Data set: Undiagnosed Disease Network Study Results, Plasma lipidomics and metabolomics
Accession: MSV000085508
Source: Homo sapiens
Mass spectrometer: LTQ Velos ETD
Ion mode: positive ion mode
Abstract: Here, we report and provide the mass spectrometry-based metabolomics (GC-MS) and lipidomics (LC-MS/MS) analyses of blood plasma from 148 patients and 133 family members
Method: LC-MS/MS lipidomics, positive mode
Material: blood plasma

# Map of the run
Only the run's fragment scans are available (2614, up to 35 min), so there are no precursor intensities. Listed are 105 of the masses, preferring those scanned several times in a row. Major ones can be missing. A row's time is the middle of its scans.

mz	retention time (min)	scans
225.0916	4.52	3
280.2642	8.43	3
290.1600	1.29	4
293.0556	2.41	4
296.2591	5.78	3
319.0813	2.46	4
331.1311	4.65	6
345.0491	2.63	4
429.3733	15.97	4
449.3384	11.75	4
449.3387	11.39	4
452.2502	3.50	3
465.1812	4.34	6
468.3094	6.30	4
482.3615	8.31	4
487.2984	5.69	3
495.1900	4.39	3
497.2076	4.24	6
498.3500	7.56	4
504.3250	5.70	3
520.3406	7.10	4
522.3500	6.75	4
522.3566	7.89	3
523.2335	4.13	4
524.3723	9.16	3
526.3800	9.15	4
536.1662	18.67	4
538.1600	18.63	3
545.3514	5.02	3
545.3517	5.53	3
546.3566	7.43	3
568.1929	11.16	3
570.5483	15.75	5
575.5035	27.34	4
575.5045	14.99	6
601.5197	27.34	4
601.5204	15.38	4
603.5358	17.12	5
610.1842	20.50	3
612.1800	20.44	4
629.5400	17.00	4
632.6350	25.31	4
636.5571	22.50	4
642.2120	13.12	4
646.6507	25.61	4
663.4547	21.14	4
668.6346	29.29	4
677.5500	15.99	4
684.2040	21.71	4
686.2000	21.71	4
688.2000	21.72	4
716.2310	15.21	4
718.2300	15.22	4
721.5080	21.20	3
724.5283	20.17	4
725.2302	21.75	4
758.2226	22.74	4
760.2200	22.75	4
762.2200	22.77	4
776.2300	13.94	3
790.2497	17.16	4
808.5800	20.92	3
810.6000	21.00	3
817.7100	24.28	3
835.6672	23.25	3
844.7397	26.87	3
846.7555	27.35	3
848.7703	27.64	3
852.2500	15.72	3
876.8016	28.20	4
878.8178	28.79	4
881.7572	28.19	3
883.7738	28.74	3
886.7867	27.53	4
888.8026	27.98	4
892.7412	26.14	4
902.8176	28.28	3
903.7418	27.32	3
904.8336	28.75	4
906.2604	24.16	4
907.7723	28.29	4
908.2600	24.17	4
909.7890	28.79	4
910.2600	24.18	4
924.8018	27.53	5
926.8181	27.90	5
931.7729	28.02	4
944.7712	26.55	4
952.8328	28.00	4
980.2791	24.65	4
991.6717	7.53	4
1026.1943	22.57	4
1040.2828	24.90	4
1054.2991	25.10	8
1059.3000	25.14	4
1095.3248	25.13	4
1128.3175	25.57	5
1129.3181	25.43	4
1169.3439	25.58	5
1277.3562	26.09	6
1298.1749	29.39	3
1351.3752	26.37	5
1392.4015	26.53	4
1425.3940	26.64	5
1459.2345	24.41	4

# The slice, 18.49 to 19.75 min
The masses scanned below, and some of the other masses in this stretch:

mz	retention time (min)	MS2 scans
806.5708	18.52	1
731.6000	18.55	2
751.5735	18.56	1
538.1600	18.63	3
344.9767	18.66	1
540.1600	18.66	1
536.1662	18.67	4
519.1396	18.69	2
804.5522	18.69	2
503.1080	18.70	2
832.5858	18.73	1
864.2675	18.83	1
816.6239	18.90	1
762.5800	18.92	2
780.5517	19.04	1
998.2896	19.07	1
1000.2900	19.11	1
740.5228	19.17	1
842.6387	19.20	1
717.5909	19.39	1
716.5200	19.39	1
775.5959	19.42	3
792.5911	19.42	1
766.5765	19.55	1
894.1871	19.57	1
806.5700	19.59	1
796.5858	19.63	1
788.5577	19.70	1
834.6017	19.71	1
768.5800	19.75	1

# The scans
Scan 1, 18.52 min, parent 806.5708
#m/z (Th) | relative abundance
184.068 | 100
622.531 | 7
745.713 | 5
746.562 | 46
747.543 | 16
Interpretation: Ion formula probably C46H81NO8P+. Much of the strong signal is not assigned to this ion.

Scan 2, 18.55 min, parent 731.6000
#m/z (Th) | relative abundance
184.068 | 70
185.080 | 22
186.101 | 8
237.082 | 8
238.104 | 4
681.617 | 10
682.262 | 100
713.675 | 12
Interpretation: Ion formula probably C41H82N2O6P+. What was isolated is the M+2 isotope of that ion.

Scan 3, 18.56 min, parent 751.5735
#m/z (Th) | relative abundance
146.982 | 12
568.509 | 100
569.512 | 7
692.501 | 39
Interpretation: Likely formula C41H81N2O6P ([M+Na]+, ion C41H81N2NaO6P+). Likely class: Sphingolipids.
Peak assignments: 146.982 = C2H5NaO4P+; 692.501 = C38H72NNaO6P+ (C3H9N lost)

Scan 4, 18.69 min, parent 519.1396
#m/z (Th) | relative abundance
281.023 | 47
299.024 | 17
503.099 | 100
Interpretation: Likely siloxane background ion. This scan alone may not settle the call.

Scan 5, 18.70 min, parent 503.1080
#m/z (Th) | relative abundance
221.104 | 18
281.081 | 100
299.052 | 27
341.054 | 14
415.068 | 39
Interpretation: Likely siloxane background ion. This scan alone may not settle the call.

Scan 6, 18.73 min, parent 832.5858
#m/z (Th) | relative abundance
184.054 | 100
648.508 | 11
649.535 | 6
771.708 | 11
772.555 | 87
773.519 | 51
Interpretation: Ion formula probably C48H83NO8P+. This scan alone may not settle the call. Much of the strong signal is not assigned to this ion.

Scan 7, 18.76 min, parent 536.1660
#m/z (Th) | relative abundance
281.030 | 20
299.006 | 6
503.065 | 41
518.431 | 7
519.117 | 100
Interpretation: Likely siloxane background ion. This scan alone may not settle the call.

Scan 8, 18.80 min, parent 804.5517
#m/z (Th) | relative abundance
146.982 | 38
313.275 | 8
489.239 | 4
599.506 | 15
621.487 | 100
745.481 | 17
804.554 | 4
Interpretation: Likely formula C44H80NO8P ([M+Na]+, ion C44H80NNaO8P+). Likely class: Glycerophospholipids.
Peak assignments: 146.982 = C2H5NaO4P+; 313.275 = C19H37O3+; 489.239 = C25H39NaO6P+; 745.481 = C41H71NaO8P+ (C3H9N lost); 804.554 = C44H80NNaO8P+ (precursor)

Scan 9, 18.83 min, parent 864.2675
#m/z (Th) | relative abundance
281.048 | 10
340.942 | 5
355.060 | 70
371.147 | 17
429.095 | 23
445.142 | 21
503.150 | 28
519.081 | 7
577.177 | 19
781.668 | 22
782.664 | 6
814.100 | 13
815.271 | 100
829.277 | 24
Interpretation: Likely siloxane background ion. This scan alone may not settle the call.

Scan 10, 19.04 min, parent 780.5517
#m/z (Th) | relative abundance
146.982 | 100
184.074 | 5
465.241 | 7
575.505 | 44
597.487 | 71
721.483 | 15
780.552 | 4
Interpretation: Likely formula C42H80NO8P ([M+Na]+, ion C42H80NNaO8P+). Likely class: Glycerophospholipids.
Peak assignments: 146.982 = C2H5NaO4P+; 465.241 = C23H39NaO6P+; 721.483 = C39H71NaO8P+ (C3H9N lost); 780.552 = C42H80NNaO8P+ (precursor)

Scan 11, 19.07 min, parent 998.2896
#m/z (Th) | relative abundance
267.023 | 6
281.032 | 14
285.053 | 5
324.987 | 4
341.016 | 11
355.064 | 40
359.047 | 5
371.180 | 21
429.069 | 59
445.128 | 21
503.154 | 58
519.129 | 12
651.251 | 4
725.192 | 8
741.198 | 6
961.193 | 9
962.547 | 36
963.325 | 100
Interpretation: Likely siloxane background ion. This scan alone may not settle the call.

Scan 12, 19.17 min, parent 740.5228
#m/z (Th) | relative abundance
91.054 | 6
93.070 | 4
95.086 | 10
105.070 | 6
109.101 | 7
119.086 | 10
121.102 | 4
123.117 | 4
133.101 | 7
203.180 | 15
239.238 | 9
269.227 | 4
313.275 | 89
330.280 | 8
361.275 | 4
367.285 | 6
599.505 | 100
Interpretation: Lipid: PE 36:4 (C41H74NO8P, [M+H]+).
Peak assignments: 91.054 = C7H7+; 93.070 = C7H9+; 95.086 = C7H11+; 105.070 = C8H9+; 109.101 = C8H13+; 119.086 = C9H11+; 121.102 = C9H13+; 123.117 = C9H15+; 133.101 = C10H13+; 203.180 = C15H23+; 239.238 = C16H31O+; 269.227 = C20H29+; 313.275 = C19H37O3+; 330.280 = C22H36NO+; 361.275 = C23H37O3+; 367.285 = C22H39O4+; 599.505 = C39H67O4+

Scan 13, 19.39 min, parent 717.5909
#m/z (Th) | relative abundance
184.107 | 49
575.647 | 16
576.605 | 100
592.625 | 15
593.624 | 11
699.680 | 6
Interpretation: Ion formula probably C40H82N2O6P+. This scan alone may not settle the call.

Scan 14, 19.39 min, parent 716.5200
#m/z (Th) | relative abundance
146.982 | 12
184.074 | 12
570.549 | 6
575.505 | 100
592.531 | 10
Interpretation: Ion formula probably C39H75NO8P+. This scan alone may not settle the call.
Peak assignments: 184.074 = C5H15NO4P+; 570.549 = C35H72NO4+; 575.505 = C37H67O4+; 592.531 = C37H70NO4+

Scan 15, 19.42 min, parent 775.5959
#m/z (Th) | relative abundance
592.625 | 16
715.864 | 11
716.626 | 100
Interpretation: Ion formula probably C42H84N2O8P+. This scan alone may not settle the call.

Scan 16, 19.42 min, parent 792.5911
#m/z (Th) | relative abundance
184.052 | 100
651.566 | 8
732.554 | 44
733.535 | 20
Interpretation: Ion formula probably C46H83NO7P+. This scan alone may not settle the call.

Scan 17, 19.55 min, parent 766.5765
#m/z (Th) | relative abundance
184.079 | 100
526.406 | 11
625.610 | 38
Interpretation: Ion formula probably C44H81NO7P+. This scan alone may not settle the call. Much of the strong signal is not assigned to this ion.

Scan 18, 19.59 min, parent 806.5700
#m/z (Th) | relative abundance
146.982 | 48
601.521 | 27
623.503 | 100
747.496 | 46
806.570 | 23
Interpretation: Probably PC 36:3, C44H82NO8P, as [M+Na]+.
Peak assignments: 146.982 = C2H5NaO4P+; 747.496 = C41H73NaO8P+ (C3H9N lost); 806.570 = C44H82NNaO8P+ (precursor)

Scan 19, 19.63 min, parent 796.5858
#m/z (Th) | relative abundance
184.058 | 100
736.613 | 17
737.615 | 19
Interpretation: Ion formula probably C45H83NO8P+.

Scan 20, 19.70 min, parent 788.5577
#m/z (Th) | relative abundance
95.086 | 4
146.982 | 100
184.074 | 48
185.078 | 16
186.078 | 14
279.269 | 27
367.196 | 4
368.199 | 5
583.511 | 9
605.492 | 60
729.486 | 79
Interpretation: [M+Na]+ of PC O-36:5, C44H80NO7P.
Peak assignments: 95.086 = C7H11+; 146.982 = C2H5NaO4P+; 279.269 = C19H35O+; 583.511 = C39H67O3+; 729.486 = C41H71NaO7P+ (C3H9N lost)

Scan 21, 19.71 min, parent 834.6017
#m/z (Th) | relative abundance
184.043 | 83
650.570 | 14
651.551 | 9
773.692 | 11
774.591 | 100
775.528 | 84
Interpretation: Ion formula probably C48H85NO8P+. This scan alone may not settle the call.

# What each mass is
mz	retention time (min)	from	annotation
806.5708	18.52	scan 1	tentatively C46H81NO8P+ (the spectrum may be mixed)
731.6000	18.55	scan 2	perhaps an isotope peak of C41H82N2O6P+
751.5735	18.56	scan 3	probably C41H81N2O6P [M+Na]+
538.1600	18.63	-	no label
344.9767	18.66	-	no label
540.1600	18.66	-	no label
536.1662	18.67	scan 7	probably a siloxane background ion
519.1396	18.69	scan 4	probably a siloxane background ion
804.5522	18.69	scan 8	probably C44H80NO8P [M+Na]+
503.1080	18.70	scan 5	probably a siloxane background ion
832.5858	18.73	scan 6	tentatively C48H83NO8P+ (the spectrum may be mixed)
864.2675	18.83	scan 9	probably a siloxane background ion
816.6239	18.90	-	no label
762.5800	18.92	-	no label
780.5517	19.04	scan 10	probably C42H80NO8P [M+Na]+
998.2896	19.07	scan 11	probably a siloxane background ion
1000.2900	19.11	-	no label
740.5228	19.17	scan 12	PE 36:4, C41H74NO8P [M+H]+
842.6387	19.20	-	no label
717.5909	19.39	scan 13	tentatively C40H82N2O6P+
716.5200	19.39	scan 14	tentatively C39H75NO8P+
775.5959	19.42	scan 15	tentatively C42H84N2O8P+
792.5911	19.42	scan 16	tentatively C46H83NO7P+
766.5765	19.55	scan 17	tentatively C44H81NO7P+ (the spectrum may be mixed)
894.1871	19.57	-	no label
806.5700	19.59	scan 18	likely PC 36:3, C44H82NO8P [M+Na]+
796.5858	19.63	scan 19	tentatively C45H83NO8P+
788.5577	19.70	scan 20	PC O-36:5, C44H80NO7P [M+Na]+
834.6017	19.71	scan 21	tentatively C48H85NO8P+
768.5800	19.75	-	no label